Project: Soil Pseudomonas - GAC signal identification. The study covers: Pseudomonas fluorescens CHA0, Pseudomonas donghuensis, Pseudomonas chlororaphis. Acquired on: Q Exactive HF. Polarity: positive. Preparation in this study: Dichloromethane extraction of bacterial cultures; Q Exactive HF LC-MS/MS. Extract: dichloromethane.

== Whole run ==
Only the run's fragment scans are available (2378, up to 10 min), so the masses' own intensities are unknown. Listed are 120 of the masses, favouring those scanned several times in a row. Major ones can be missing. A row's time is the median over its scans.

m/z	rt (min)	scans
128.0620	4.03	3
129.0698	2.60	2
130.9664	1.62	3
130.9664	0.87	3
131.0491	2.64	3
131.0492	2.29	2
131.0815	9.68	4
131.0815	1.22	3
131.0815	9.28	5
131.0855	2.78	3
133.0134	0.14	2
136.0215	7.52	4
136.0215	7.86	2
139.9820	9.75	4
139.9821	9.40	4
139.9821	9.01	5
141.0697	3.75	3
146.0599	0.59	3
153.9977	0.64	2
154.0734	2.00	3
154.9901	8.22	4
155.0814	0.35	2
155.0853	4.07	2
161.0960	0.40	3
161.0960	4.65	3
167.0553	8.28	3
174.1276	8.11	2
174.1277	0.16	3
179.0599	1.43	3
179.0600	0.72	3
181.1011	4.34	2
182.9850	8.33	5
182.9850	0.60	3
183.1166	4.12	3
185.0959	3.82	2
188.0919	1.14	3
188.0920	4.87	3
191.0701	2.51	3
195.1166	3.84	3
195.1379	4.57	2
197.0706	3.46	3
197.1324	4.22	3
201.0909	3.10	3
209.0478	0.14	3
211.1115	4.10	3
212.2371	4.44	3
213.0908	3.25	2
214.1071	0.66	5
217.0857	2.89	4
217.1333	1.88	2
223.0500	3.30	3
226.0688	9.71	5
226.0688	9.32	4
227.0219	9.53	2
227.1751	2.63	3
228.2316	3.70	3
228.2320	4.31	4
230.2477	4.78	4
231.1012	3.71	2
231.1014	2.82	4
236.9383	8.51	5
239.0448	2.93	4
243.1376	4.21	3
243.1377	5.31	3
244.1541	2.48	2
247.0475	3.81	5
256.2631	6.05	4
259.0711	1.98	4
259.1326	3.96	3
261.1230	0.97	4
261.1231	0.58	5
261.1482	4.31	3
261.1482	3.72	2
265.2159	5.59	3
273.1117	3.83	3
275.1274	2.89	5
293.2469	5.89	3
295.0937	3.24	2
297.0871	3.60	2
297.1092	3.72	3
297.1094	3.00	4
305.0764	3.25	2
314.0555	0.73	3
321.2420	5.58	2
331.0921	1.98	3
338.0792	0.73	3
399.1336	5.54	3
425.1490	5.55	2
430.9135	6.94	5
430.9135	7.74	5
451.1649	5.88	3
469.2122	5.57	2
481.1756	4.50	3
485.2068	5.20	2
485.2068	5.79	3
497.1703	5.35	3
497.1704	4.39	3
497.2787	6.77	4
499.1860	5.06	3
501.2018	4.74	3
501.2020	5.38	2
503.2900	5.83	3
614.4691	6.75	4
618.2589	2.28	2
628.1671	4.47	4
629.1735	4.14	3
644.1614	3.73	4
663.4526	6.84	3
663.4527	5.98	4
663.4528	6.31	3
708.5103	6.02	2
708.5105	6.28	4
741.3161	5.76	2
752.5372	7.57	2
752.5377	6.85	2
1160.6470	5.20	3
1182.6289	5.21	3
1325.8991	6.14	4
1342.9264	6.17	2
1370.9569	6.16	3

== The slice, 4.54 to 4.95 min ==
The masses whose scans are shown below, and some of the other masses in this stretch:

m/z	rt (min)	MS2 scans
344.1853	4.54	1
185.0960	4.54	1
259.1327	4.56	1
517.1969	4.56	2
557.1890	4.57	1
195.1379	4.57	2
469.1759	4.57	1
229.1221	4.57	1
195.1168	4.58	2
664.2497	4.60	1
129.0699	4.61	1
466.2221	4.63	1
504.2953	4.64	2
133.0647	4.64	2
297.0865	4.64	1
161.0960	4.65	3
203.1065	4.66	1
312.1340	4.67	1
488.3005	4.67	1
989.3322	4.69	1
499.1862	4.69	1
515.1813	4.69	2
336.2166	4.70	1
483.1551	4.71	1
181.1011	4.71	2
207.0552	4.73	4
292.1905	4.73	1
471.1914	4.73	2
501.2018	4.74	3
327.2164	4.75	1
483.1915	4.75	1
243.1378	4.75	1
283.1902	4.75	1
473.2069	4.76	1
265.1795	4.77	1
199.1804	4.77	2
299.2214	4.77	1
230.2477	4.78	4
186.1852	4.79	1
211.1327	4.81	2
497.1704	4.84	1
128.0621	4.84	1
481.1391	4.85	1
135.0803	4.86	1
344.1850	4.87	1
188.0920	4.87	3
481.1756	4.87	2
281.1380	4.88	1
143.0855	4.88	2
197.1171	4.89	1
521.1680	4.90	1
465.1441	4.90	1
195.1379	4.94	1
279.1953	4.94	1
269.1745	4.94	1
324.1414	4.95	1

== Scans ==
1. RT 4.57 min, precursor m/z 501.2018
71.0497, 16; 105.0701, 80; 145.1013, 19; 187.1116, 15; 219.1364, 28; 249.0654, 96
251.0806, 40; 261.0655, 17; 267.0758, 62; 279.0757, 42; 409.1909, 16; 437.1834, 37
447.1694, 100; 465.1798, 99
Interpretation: Composition C29H29N2O6+; not identified further.
Peak assignments: 71.0497 C4H7O+; 105.0701 C8H9+; 145.1013 C11H13+; 187.1116 C13H15O+; 249.0654 C15H9N2O2+; 261.0655 C16H9N2O2+; 267.0758 C15H11N2O3+; 409.1909 C27H25N2O2+ (loss of C2H4O4); 437.1834 C25H27NO6+•; 447.1694 C26H25NO6+•

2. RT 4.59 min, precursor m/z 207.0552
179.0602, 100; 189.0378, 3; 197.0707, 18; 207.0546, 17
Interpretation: C13H8N2O2, seen as [M+H-H2O]+; assigned to phenazine-1-carboxylic acid, O=C(O)c1cccc2nc3ccccc3nc12.
Structure candidates for C13H8N2O2 [M+H-H2O]+, most likely first: phenazine-1-carboxylic acid, O=C(O)c1cccc2nc3ccccc3nc12, p=0.96; something else, p=0.04
Peak assignments: 179.0602 C12H7N2+ (loss of CO); 207.0546 precursor

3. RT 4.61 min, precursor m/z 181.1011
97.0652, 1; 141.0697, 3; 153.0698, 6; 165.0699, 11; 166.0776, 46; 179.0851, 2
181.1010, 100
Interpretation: Composition C14H13+; not identified further.
Peak assignments: 141.0697 C11H9+ (loss of C3H4); 153.0698 C12H9+ (loss of C2H4); 165.0699 C13H9+ (loss of CH4); 166.0776 C13H10+•; 181.1010 precursor

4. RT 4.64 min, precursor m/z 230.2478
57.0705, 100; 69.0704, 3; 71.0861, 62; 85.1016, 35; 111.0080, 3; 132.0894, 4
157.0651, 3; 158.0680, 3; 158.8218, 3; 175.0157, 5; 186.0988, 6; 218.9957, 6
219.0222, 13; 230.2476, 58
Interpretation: Composition C14H32NO+; not identified further.
Peak assignments: 57.0705 C4H9+; 71.0861 C5H11+; 85.1016 C6H13+; 230.2476 precursor

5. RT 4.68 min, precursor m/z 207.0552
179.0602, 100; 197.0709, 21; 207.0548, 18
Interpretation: C13H8N2O2, seen as [M+H-H2O]+; assigned to phenazine-1-carboxylic acid, O=C(O)c1cccc2nc3ccccc3nc12.
Structure candidates for C13H8N2O2 [M+H-H2O]+, most likely first: phenazine-1-carboxylic acid, O=C(O)c1cccc2nc3ccccc3nc12, p=0.96; something else, p=0.04
Peak assignments: 179.0602 C12H7N2+ (loss of CO); 207.0548 precursor

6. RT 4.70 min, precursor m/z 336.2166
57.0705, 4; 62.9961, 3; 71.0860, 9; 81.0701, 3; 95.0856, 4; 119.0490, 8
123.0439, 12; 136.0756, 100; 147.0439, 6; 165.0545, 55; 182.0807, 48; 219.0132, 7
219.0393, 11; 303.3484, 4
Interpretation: Putatively C10:0 N-Acyl Tyrosine (C19H29NO4, [M+H]+): C(CCC)CCCCCC(=O)NC(Cc1ccc(O)cc1)C(=O)O Isomers are not excluded. Compound class: Organic acids and derivatives > Carboxylic acids and derivatives.
Peak assignments: 57.0705 C4H9+ (*CCCC); 71.0860 C5H11+ (*CCCCC); 81.0701 C6H9+; 95.0856 C7H11+; 119.0490 C8H7O+; 123.0439 C7H7O2+; 136.0756 C8H10NO+ tyrosine immonium; 147.0439 C9H7O2+; 165.0545 C9H9O3+ (*C(Cc1ccc(O)cc1)C(=O)O); 182.0807 C9H12NO3+ (*NC(Cc1ccc(O)cc1)C(=O)O)

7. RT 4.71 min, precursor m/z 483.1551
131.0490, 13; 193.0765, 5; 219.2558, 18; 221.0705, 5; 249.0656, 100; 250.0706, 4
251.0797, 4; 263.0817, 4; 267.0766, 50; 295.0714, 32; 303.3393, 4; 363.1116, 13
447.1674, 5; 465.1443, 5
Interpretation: Best formula C18H20F2N8O6 as [M+H]+; not identified further.
Peak assignments: 131.0490 C9H7O+; 465.1443 C18H19F2N8O5+ (loss of H2O)

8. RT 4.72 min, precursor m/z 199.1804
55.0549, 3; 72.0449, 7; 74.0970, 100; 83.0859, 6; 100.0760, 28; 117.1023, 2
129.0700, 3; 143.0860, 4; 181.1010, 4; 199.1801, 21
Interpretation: C11H23N2O+; most likely C11H22N2O as [M+H]+. No structure assigned.
Structure candidates for C11H22N2O [M+H]+, most likely first: 3-cyclohexyl-1,1-diethylurea, CCN(CC)C(=O)NC1CCCCC1, p=0.20; something else, p=0.80
Peak assignments: 72.0449 C3H6NO+; 74.0970 C4H12N+; 83.0859 C6H11+; 100.0760 C5H10NO+ (loss of C6H13N); 199.1801 precursor

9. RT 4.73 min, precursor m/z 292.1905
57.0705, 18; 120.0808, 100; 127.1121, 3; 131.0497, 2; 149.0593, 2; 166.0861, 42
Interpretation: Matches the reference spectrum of Phe-C8:0. Formula C17H25NO3, ion [M+H]+, structure CCCCCCCC(=O)NC(Cc1ccccc1)C(=O)O. No standard was run, so an isomer is possible.
Peak assignments: 57.0705 C4H9+ (*CCCC); 120.0808 C8H10N+ phenylalanine immonium; 127.1121 C8H15O+ (*C(=O)CCCCCCC); 131.0497 C9H7O+; 149.0593 C9H9O2+ (*C(Cc1ccccc1)C(=O)O); 166.0861 C9H12NO2+ (*NC(Cc1ccccc1)C(=O)O)

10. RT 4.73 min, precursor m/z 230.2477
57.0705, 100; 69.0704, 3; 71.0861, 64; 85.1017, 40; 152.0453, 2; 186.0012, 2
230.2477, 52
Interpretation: Composition C14H32NO+; not identified further.
Peak assignments: 57.0705 C4H9+; 71.0861 C5H11+; 85.1017 C6H13+; 230.2477 precursor

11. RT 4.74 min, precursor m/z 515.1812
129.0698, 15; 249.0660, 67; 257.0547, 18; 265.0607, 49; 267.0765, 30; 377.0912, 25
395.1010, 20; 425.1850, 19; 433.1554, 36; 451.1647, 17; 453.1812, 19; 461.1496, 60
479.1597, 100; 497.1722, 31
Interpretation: Tentative composition C29H27N2O7+.
Peak assignments: 129.0698 C10H9+; 249.0660 C15H9N2O2+; 265.0607 C15H9N2O3+; 267.0765 C15H11N2O3+; 395.1010 C21H17NO7+•; 433.1554 C28H21N2O3+; 451.1647 C28H23N2O4+ (loss of CH2O2 + H2O); 453.1812 C28H25N2O4+ (loss of CH2O3); 461.1496 C29H21N2O4+ (loss of 3 H2O); 479.1597 C29H23N2O5+ (loss of 2 H2O); 497.1722 C29H25N2O6+ (loss of H2O)

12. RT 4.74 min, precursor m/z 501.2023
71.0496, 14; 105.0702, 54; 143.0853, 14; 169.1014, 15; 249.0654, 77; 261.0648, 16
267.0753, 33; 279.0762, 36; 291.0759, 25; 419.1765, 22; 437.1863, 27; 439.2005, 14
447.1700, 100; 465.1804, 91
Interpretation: Composition C29H29N2O6+; not identified further.
Peak assignments: 71.0496 C4H7O+; 105.0702 C8H9+; 143.0853 C11H11+; 169.1014 C13H13+; 249.0654 C15H9N2O2+; 279.0762 C16H11N2O3+; 291.0759 C17H11N2O3+; 419.1765 C28H23N2O2+; 437.1863 C28H25N2O3+ (loss of CH2O2 + H2O); 447.1700 C29H23N2O3+ (loss of 3 H2O); 465.1804 C29H25N2O4+ (loss of 2 H2O)

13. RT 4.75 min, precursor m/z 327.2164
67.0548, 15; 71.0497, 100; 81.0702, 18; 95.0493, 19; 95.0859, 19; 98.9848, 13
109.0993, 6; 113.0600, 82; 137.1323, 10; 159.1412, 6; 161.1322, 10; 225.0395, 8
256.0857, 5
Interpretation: Composition C18H31O5+; not identified further.
Peak assignments: 67.0548 C5H7+; 71.0497 C4H7O+; 81.0702 C6H9+; 95.0493 C6H7O+; 95.0859 C7H11+; 113.0600 C6H9O2+; 137.1323 C10H17+; 161.1322 C12H17+

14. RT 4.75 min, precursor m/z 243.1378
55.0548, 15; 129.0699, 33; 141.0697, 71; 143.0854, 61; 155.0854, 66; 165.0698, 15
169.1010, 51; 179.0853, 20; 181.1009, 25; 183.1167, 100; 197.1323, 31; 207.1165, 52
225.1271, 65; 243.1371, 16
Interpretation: Composition C16H19O2+; not identified further.
Structure candidates, most likely first: 6-[2-[(E)-3-hydroxybut-1-enyl]phenyl]hex-5-enoic acid, CC(O)C=Cc1ccccc1C=CCCCC(=O)O as [M+H-H2O]+, p=0.22; O=C1CCC2(O1)C1CCC2Cc2ccccc2C1 as [M+H]+, p=0.04; O=C(O)CCC1(O)C2CCC1Cc1ccccc1C2 as [M+H-H2O]+, p=0.03; something else, p=0.71
Peak assignments: 55.0548 C4H7+; 129.0699 C10H9+; 141.0697 C11H9+; 143.0854 C11H11+; 155.0854 C12H11+ (loss of C4H8O2); 165.0698 C13H9+; 169.1010 C13H13+ (loss of C3H6O2); 179.0853 C14H11+; 181.1009 C14H13+ (loss of C2H6O2); 183.1167 C14H15+ (loss of C2H4O2); 197.1323 C15H17+ (loss of CH2O2); 207.1165 C16H15+ (loss of 2 H2O); 225.1271 C16H17O+ (loss of H2O); 243.1371 precursor

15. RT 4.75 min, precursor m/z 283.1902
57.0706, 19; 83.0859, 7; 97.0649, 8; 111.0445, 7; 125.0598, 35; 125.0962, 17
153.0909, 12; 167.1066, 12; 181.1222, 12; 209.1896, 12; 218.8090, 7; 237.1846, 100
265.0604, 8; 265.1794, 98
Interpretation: C16H27O4+; most likely C16H26O4 as [M+H]+. No structure assigned.
Peak assignments: 57.0706 C4H9+; 83.0859 C6H11+; 97.0649 C6H9O+; 111.0445 C6H7O2+; 125.0598 C7H9O2+; 125.0962 C8H13O+; 153.0909 C9H13O2+; 167.1066 C10H15O2+; 181.1222 C11H17O2+; 209.1896 C14H25O+ (loss of C2H2O3); 237.1846 C15H25O2+ (loss of CH2O2); 265.1794 C16H25O3+ (loss of H2O)

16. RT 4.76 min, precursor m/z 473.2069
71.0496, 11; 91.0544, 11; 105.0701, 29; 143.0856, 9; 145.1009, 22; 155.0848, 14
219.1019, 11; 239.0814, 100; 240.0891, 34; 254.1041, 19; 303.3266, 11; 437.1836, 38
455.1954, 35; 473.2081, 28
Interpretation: C28H29N2O5+; most likely C28H28N2O5 as [M+H]+. No structure assigned.
Peak assignments: 71.0496 C4H7O+; 91.0544 C7H7+; 105.0701 C8H9+; 143.0856 C11H11+; 145.1009 C11H13+; 155.0848 C12H11+; 219.1019 C13H15O3+; 239.0814 C14H11N2O2+; 240.0891 C14H12N2O2+•; 473.2081 precursor

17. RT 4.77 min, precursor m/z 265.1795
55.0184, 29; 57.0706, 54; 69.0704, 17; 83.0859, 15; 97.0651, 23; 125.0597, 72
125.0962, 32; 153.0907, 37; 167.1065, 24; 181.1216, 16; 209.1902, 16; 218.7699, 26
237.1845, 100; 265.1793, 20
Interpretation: Appears at about the same time as scan 15, and the two masses fit one molecule, C16H26O4, as [M+H]+ there and [M+H-H2O]+ here. That would make the ion C16H25O3+.
Peak assignments: 55.0184 C3H3O+; 57.0706 C4H9+; 69.0704 C5H9+; 83.0859 C6H11+; 97.0651 C6H9O+; 125.0597 C7H9O2+; 125.0962 C8H13O+; 153.0907 C9H13O2+; 167.1065 C10H15O2+ (loss of C6H10O); 181.1216 C11H17O2+ (loss of C5H8O); 209.1902 C14H25O+ (loss of C2O2); 237.1845 C15H25O2+ (loss of CO); 265.1793 precursor

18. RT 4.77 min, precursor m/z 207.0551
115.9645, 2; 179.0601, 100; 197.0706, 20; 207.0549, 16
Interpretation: C13H8N2O2, seen as [M+H-H2O]+; assigned to phenazine-1-carboxylic acid, O=C(O)c1cccc2nc3ccccc3nc12.
Structure candidates for C13H8N2O2 [M+H-H2O]+, most likely first: phenazine-1-carboxylic acid, O=C(O)c1cccc2nc3ccccc3nc12, p=0.96; something else, p=0.04
Peak assignments: 179.0601 C12H7N2+ (loss of CO); 207.0549 precursor

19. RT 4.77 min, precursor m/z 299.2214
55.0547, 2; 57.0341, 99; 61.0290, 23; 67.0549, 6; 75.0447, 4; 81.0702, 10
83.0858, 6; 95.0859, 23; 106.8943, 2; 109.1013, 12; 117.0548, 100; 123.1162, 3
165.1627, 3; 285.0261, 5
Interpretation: C17H31O4+; most likely C17H30O4 as [M+H]+. No structure assigned.
Structure candidates for C17H30O4 [M+H]+, most likely first: CC(=O)OCC1COC2(CCCCCCCCCCC2)O1 (in silico), p=0.13; something else, p=0.87
Peak assignments: 57.0341 C3H5O+; 61.0290 C2H5O2+; 67.0549 C5H7+; 81.0702 C6H9+; 83.0858 C6H11+; 95.0859 C7H11+; 109.1013 C8H13+; 117.0548 C5H9O3+

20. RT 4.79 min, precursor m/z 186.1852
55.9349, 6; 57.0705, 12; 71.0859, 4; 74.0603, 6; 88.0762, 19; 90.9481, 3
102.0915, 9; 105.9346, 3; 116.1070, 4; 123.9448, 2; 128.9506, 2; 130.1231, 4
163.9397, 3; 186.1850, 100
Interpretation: [M+H]+ of C11H23NO; probably undecanamide, CCCCCCCCCCC(N)=O or a near isomer. Class: Fatty Acyls.
Peak assignments: 57.0705 C4H9+; 71.0859 C5H11+; 74.0603 C3H8NO+; 88.0762 C4H10NO+ (loss of C7H14); 102.0915 C5H12NO+ (loss of C6H12); 116.1070 C6H14NO+ (loss of C5H10); 130.1231 C7H16NO+ (loss of C4H8); 186.1850 precursor

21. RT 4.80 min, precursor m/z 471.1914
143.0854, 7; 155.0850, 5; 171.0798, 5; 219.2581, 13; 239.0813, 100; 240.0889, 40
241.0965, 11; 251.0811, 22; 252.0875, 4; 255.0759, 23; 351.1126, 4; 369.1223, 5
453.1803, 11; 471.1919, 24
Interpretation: C28H27N2O5+; most likely C28H26N2O5 as [M+H]+. No structure assigned.
Peak assignments: 143.0854 C11H11+; 155.0850 C12H11+; 171.0798 C12H11O+; 239.0813 C14H11N2O2+; 240.0889 C14H12N2O2+•; 241.0965 C14H13N2O2+; 251.0811 C15H11N2O2+; 252.0875 C12H14NO5+; 255.0759 C14H11N2O3+; 351.1126 C23H15N2O2+; 453.1803 C28H25N2O4+ (loss of H2O); 471.1919 precursor

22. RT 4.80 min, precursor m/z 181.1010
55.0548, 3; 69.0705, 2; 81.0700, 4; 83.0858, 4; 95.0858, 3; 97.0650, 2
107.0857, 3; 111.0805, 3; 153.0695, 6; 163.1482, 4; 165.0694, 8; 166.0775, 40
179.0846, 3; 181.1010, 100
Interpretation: Composition C14H13+; not identified further.
Peak assignments: 55.0548 C4H7+; 81.0700 C6H9+; 153.0695 C12H9+ (loss of C2H4); 165.0694 C13H9+ (loss of CH4); 166.0775 C13H10+•; 181.1010 precursor

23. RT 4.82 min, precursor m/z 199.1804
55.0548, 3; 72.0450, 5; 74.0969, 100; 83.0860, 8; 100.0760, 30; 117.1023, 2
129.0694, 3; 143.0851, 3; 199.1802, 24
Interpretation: C11H23N2O+; most likely C11H22N2O as [M+H]+. No structure assigned. Class: Organic carbonic acids and derivatives.
Structure candidates for C11H22N2O [M+H]+, most likely first: 3-cyclohexyl-1,1-diethylurea, CCN(CC)C(=O)NC1CCCCC1, p=0.20; something else, p=0.80
Peak assignments: 72.0450 C3H6NO+; 74.0969 C4H12N+; 83.0860 C6H11+; 100.0760 C5H10NO+ (loss of C6H13N); 199.1802 precursor

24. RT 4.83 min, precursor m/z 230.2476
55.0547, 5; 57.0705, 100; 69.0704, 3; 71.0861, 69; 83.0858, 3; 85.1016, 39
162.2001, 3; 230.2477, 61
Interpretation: Composition C14H32NO+; not identified further.
Peak assignments: 55.0547 C4H7+; 57.0705 C4H9+; 71.0861 C5H11+; 85.1016 C6H13+; 230.2477 precursor

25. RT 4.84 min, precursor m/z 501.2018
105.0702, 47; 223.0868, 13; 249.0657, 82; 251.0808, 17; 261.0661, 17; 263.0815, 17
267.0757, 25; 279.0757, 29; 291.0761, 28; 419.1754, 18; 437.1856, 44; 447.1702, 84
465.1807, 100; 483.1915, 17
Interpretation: Composition C29H29N2O6+; not identified further.
Peak assignments: 105.0702 C8H9+; 223.0868 C14H11N2O+; 249.0657 C15H9N2O2+; 251.0808 C15H11N2O2+; 261.0661 C16H9N2O2+; 263.0815 C16H11N2O2+; 291.0761 C17H11N2O3+; 419.1754 C28H23N2O2+; 437.1856 C28H25N2O3+ (loss of CH2O2 + H2O); 447.1702 C29H23N2O3+ (loss of 3 H2O); 465.1807 C29H25N2O4+ (loss of 2 H2O); 483.1915 C29H27N2O5+ (loss of H2O)

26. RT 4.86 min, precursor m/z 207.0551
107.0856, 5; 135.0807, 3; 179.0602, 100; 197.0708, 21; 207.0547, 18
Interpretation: C13H8N2O2, seen as [M+H-H2O]+; assigned to phenazine-1-carboxylic acid, O=C(O)c1cccc2nc3ccccc3nc12.
Structure candidates for C13H8N2O2 [M+H-H2O]+, most likely first: phenazine-1-carboxylic acid, O=C(O)c1cccc2nc3ccccc3nc12, p=0.96; something else, p=0.04
Peak assignments: 179.0602 C12H7N2+ (loss of CO); 207.0547 precursor

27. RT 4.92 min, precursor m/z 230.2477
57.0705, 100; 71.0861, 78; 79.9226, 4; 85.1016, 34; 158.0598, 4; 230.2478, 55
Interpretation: Composition C14H32NO+; not identified further.
Peak assignments: 57.0705 C4H9+; 71.0861 C5H11+; 85.1016 C6H13+; 230.2478 precursor

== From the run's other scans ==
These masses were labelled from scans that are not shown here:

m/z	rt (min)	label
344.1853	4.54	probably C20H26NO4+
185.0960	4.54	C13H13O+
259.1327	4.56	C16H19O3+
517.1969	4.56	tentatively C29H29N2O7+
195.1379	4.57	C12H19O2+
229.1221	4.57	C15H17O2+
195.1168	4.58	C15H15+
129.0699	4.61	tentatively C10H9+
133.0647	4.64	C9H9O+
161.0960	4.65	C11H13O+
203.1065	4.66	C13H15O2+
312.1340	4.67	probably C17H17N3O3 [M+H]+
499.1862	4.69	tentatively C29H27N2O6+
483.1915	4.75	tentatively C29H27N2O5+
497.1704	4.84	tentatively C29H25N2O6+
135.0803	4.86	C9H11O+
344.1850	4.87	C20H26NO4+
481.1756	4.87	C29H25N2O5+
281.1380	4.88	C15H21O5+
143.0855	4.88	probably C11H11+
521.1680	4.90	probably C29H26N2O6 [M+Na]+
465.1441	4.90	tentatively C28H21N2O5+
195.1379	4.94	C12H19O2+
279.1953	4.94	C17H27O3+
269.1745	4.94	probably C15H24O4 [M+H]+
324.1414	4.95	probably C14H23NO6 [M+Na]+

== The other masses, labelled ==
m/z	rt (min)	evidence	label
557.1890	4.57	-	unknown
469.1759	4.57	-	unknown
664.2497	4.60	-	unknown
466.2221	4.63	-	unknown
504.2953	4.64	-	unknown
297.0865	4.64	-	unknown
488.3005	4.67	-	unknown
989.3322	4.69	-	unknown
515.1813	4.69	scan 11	tentatively C29H27N2O7+
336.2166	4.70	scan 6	putatively C10:0 N-Acyl Tyrosine, C19H29NO4 [M+H]+
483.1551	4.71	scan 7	probably C18H20F2N8O6 [M+H]+
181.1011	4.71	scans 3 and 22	C14H13+
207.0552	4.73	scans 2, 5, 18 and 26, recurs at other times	phenazine-1-carboxylic acid, C13H8N2O2 [M+H-H2O]+ (perhaps background, or a peak's tail)
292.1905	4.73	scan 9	putatively Phe-C8:0, C17H25NO3 [M+H]+
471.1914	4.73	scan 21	probably C28H26N2O5 [M+H]+
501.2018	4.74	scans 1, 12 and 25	C29H29N2O6+
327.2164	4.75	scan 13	C18H31O5+
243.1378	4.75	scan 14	C16H19O2+
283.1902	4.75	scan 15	probably C16H26O4 [M+H]+
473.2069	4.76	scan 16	probably C28H28N2O5 [M+H]+
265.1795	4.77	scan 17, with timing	probably [M+H-H2O]+ of the molecule that gives 283.1902 (C16H26O4)
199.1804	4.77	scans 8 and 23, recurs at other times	probably C11H22N2O [M+H]+ (perhaps background, or a peak's tail)
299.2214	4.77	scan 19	probably C17H30O4 [M+H]+
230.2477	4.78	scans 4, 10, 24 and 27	C14H32NO+
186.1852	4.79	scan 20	likely undecanamide or an isomer, C11H23NO [M+H]+
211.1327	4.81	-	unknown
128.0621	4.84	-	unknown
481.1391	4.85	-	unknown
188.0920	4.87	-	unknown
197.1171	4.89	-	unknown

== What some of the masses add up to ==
- At 4.75 min, 2 masses probably come from one molecule, C16H26O4: 283.1902 [M+H]+ and 265.1795 [M+H-H2O]+.